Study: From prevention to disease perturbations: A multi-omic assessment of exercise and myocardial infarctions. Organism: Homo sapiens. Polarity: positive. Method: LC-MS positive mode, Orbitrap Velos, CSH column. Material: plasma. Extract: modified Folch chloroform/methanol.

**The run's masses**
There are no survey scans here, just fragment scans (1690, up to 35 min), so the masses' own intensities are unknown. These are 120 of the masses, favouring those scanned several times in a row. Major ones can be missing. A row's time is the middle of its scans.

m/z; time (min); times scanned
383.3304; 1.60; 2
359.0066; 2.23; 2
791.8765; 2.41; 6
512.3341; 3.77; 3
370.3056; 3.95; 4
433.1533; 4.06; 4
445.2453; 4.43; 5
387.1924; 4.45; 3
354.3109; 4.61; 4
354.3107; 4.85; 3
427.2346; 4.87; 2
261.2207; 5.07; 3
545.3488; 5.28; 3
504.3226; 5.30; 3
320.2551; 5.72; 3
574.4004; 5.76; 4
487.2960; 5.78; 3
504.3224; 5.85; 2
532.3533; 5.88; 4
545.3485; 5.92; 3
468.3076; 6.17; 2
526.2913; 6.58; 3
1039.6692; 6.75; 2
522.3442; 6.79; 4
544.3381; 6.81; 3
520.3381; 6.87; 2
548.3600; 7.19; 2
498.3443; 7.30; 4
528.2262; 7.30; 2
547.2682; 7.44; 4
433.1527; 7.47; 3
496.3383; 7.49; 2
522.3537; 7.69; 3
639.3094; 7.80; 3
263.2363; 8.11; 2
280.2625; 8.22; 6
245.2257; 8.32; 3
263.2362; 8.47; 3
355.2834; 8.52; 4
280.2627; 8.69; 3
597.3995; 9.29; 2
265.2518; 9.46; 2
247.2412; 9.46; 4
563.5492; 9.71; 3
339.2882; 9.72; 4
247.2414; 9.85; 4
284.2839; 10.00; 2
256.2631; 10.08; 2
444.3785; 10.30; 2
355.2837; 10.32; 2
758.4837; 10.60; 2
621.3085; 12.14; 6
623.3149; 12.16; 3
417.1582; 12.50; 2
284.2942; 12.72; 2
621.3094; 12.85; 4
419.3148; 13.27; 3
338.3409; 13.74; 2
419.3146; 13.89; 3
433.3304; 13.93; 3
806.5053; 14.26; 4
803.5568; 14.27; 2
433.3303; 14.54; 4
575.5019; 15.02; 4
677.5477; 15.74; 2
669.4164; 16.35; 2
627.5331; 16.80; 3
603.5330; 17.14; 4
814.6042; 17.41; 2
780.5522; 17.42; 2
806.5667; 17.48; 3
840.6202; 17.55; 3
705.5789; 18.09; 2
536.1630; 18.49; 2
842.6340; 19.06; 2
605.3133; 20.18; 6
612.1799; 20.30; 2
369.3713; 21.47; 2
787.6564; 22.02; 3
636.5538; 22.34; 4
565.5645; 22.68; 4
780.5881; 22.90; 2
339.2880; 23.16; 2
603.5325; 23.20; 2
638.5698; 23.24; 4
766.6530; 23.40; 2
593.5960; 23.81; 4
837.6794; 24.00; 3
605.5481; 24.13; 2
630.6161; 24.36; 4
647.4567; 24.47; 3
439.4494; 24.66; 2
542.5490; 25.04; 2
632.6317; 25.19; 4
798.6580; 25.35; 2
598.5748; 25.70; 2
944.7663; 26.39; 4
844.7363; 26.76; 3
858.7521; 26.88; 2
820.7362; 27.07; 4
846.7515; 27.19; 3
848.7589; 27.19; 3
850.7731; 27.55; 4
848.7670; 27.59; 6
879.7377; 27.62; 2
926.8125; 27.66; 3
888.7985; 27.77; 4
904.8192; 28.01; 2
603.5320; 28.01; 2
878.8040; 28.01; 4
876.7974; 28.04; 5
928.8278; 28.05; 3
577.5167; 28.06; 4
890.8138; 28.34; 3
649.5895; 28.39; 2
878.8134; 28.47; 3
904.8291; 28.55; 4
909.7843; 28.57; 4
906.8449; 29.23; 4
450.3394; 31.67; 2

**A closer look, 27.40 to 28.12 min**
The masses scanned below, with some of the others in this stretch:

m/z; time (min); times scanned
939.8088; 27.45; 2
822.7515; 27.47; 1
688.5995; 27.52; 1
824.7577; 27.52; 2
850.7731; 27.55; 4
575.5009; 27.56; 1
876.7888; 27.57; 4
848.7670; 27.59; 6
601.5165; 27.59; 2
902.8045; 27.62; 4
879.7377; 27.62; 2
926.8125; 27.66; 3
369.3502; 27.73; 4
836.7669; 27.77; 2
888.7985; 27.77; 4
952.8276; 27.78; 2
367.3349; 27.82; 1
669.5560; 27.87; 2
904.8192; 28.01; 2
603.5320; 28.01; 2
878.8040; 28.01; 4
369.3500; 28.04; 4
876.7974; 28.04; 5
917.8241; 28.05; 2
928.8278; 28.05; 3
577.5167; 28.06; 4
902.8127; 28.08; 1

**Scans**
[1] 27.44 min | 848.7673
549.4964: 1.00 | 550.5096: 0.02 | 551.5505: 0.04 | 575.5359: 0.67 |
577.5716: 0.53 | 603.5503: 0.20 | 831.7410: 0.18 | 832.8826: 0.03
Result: Tentative composition C53H102NO6+.

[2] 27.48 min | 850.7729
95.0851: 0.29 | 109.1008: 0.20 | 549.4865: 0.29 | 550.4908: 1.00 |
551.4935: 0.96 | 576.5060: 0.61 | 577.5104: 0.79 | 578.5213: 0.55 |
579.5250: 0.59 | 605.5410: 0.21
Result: The ion is C53H102NO6+. The selected precursor is its M+2 isotope peak.

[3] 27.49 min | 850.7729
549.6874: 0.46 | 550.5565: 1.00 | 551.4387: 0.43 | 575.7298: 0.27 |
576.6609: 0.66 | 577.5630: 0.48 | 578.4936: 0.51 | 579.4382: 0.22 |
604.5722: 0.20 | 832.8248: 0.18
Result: Tentative composition C53H102NO6+. The selected precursor is its M+2 isotope peak.

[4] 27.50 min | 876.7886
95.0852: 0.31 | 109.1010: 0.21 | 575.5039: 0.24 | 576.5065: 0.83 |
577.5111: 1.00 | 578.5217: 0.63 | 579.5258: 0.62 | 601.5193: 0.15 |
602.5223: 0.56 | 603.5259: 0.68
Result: The ion is C55H104NO6+. The selected precursor is its M+2 isotope peak.

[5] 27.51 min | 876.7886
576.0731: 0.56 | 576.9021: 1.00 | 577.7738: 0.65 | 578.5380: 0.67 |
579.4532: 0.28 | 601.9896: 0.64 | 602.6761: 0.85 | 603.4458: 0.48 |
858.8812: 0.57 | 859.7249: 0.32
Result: Tentative composition C55H104NO6+. The selected precursor is its M+2 isotope peak.

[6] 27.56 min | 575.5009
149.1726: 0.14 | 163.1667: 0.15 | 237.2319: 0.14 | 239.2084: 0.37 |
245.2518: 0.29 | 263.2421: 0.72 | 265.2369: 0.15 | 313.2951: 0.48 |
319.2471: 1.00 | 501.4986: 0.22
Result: Tentative composition C37H67O4+. This scan alone may not settle the call. Some main peaks are unassigned, so the spectrum may be mixed.

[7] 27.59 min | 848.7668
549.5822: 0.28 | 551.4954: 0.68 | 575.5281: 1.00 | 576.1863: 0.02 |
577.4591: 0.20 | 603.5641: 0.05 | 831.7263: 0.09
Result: The ion is C53H102NO6+. Class: Glycerolipids.
Peak assignments:
m/z 575.5281 C37H69NO3+•

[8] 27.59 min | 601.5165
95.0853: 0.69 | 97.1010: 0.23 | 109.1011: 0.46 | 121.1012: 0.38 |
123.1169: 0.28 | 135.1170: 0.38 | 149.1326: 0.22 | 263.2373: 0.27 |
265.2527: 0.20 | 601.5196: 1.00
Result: Tentative composition C39H69O4+.
Peak assignments:
m/z 95.0853 C7H11+
m/z 97.1010 C7H13+
m/z 109.1011 C8H13+
m/z 121.1012 C9H13+
m/z 123.1169 C9H15+
m/z 135.1170 C10H15+
m/z 149.1326 C11H17+
m/z 263.2373 C18H31O+
m/z 265.2527 C18H33O+
m/z 601.5196 C39H69O4+ (precursor)

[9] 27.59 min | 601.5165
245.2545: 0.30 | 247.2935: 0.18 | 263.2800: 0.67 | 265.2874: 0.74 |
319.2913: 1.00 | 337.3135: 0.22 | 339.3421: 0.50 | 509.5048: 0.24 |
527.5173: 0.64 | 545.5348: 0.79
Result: Tentative composition C39H69O4+. This scan alone may not settle the call. Some main peaks are unassigned, so the spectrum may be mixed.

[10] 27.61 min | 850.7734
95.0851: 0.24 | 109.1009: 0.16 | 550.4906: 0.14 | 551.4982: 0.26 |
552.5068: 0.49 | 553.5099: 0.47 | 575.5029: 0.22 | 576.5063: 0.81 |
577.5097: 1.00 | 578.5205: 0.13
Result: The ion is C53H102NO6+. The selected precursor is its M+2 isotope peak.

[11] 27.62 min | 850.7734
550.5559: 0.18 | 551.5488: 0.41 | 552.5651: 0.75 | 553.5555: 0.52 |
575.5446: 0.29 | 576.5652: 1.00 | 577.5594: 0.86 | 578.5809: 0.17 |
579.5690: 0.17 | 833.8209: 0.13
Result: Tentative composition C53H102NO6+. The selected precursor is its M+2 isotope peak.

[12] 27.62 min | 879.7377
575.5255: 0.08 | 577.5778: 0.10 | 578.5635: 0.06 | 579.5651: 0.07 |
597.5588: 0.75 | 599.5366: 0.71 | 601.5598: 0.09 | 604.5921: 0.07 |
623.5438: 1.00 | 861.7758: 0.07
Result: The ion is C55H100NaO6+. Class: Glycerolipids. This scan alone may not settle the call.
Peak assignments:
m/z 575.5255 C34H71O6+

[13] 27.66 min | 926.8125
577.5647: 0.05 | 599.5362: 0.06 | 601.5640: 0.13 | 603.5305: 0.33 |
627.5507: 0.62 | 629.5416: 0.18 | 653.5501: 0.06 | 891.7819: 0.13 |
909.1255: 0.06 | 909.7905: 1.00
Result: Ion C59H108NO6+, likely [M+NH4]+ of C59H104O6; structure open.
Peak assignments:
m/z 653.5501 C43H73O4+
m/z 891.7819 C59H103O5+ (loss of H2O + NH3)
m/z 909.7905 C59H105O6+ (loss of NH3)

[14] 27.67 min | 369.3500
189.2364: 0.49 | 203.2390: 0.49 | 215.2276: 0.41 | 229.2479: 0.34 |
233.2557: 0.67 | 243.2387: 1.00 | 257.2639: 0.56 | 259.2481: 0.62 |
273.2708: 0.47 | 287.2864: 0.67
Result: The ion is C27H45+. This scan alone may not settle the call. Some main peaks are unassigned, so the spectrum may be mixed.

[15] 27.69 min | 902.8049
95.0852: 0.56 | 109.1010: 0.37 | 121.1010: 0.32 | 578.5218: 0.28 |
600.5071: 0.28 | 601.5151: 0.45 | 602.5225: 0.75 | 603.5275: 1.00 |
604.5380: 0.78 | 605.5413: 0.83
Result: The ion is C57H106NO6+. The selected precursor is its M+2 isotope peak.

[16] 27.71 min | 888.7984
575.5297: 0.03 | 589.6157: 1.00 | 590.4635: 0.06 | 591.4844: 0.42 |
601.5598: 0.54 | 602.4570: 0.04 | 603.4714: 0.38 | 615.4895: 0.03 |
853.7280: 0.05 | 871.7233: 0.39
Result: Tentative composition C56H106NO6+. Class: Glycerolipids.
Peak assignments:
m/z 591.4844 C36H65NO5+•

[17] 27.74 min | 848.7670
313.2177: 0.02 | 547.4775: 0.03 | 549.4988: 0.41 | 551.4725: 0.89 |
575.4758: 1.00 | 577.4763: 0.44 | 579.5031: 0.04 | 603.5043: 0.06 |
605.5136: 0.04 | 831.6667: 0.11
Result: Tentative composition C53H102NO6+. Some main peaks are unassigned, so the spectrum may be mixed.

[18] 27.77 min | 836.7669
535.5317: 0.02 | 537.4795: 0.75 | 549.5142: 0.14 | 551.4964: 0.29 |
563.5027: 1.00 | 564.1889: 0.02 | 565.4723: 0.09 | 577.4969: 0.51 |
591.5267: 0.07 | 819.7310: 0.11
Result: Ion C52H102NO6+, likely [M+NH4]+ of C52H98O6; structure open.

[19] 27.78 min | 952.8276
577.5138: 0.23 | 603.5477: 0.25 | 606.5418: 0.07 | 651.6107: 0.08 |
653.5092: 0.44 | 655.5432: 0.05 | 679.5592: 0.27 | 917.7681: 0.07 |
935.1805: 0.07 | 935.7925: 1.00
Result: Tentative composition C61H110NO6+. This scan alone may not settle the call.

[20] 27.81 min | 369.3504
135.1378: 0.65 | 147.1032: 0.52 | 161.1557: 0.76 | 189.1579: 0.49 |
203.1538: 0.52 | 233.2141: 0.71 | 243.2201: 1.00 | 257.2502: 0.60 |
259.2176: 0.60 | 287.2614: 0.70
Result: Tentative composition C27H45+. This scan alone may not settle the call. Some main peaks are unassigned, so the spectrum may be mixed.

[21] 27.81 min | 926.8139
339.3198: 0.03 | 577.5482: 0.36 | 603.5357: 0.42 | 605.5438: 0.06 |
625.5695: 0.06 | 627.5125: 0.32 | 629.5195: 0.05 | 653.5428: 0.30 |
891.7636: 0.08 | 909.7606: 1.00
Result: The ion is C59H108NO6+. Some main peaks are unassigned, so the spectrum may be mixed.

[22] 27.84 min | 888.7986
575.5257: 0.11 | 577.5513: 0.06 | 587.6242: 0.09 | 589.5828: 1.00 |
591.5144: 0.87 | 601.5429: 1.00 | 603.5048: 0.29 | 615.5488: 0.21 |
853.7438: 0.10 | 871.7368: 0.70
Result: Tentative composition C56H106NO6+.

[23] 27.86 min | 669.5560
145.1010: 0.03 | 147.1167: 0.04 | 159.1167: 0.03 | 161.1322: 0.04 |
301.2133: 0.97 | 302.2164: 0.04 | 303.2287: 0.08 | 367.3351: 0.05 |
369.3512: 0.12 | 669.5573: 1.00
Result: A weak lead: CE 18:3, C45H74O2, [M+Na]+.
Peak assignments:
m/z 147.1167 C11H15+
m/z 161.1322 C12H17+
m/z 301.2133 C18H30NaO2+
m/z 303.2287 C18H32NaO2+
m/z 367.3351 C27H43+
m/z 369.3512 C27H45+
m/z 669.5573 C45H74NaO2+ (precursor)

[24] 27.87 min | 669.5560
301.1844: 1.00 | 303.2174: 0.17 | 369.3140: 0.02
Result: The ion is C45H74NaO2+. This scan alone may not settle the call. Some main peaks are unassigned, so the spectrum may be mixed.

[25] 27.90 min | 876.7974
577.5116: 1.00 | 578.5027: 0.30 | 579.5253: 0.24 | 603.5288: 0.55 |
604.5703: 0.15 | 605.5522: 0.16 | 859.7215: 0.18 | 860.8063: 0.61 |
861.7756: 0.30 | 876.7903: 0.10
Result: The ion is C55H106NO6+.

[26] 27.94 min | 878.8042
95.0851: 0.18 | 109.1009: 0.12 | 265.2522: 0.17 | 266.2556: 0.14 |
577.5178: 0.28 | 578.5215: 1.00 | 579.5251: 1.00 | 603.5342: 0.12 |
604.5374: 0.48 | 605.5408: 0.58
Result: The ion is C55H106NO6+. The selected precursor is its M+2 isotope peak.

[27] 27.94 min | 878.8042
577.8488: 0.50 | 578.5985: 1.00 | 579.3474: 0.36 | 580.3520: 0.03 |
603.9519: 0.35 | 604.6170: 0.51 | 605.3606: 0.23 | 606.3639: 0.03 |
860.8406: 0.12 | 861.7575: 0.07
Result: Tentative composition C55H106NO6+. The selected precursor is its M+2 isotope peak.

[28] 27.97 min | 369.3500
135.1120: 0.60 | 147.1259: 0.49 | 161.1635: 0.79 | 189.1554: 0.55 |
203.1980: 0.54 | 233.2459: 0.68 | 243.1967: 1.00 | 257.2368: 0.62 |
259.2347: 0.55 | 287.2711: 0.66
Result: Tentative composition C27H45+. This scan alone may not settle the call. Some main peaks are unassigned, so the spectrum may be mixed.

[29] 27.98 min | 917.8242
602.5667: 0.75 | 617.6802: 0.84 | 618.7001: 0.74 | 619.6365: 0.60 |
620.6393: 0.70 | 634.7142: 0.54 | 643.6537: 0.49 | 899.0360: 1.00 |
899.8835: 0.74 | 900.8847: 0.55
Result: Tentative composition C57H109N2O6+. This scan alone may not settle the call.

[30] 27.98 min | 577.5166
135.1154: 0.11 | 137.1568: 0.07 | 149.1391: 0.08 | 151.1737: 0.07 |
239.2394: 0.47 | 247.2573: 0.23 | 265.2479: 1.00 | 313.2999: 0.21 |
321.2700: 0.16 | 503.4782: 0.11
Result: Tentative composition C37H69O4+. Some main peaks are unassigned, so the spectrum may be mixed.

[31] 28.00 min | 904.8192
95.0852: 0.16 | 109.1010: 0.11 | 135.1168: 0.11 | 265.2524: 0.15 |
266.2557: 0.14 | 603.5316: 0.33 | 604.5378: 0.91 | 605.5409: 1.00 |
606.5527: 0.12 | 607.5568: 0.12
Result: Tentative composition C57H108NO6+. The selected precursor is its M+2 isotope peak.

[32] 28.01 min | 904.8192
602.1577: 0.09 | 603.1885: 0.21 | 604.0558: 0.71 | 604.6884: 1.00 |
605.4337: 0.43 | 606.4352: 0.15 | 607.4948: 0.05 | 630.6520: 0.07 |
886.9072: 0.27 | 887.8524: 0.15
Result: Tentative composition C57H108NO6+. The selected precursor is its M+2 isotope peak.

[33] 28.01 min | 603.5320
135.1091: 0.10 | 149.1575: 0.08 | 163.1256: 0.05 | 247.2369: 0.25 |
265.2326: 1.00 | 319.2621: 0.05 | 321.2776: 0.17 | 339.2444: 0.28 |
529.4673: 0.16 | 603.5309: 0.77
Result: Tentative composition C39H71O4+. This scan alone may not settle the call. Some main peaks are unassigned, so the spectrum may be mixed.

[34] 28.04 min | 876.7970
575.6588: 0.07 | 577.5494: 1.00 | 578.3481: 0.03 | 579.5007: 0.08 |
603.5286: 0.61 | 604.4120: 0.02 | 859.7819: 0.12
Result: The ion is C55H106NO6+. This scan alone may not settle the call. Some main peaks are unassigned, so the spectrum may be mixed.

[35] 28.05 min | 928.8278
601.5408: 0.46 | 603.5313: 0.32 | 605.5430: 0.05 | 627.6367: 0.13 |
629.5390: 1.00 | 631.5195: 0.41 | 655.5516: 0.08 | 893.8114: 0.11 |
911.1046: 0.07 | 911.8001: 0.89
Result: The ion is C59H110NO6+.

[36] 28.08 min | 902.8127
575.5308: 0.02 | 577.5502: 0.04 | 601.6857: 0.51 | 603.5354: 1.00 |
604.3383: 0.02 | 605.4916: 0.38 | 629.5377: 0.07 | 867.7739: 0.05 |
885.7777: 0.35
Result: The ion is C57H108NO6+.

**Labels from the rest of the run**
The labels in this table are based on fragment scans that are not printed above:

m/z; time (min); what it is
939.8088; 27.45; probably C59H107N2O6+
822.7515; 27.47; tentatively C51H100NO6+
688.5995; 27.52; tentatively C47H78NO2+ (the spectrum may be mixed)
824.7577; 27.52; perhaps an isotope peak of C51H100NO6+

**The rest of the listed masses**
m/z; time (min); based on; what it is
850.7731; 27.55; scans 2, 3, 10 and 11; perhaps an isotope peak of C53H102NO6+
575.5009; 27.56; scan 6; tentatively C37H67O4+ (the spectrum may be mixed)
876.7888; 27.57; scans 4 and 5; perhaps an isotope peak of C55H104NO6+
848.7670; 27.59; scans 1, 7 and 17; tentatively C53H102NO6+
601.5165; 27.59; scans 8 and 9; tentatively C39H69O4+
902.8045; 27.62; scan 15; perhaps an isotope peak of C57H106NO6+
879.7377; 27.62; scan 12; probably C55H100NaO6+
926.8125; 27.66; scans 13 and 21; probably C59H104O6 [M+NH4]+
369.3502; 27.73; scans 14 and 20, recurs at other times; probably C27H45+ (the spectrum may be mixed) (perhaps background, or a peak's tail)
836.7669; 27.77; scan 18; probably C52H98O6 [M+NH4]+
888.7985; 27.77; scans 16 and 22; tentatively C56H106NO6+
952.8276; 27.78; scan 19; tentatively C61H110NO6+
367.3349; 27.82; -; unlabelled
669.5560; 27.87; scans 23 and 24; tentatively CE 18:3, C45H74O2 [M+Na]+
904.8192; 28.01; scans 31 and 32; perhaps an isotope peak of C57H108NO6+
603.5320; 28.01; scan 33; tentatively C39H71O4+ (the spectrum may be mixed)
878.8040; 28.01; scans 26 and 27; perhaps an isotope peak of C55H106NO6+
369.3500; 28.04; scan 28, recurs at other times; tentatively C27H45+ (the spectrum may be mixed) (perhaps background, or a peak's tail)
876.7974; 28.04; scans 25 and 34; probably C55H106NO6+
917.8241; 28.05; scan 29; tentatively C57H109N2O6+
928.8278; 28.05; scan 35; probably C59H110NO6+
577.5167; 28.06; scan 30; tentatively C37H69O4+ (the spectrum may be mixed)
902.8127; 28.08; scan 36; probably C57H108NO6+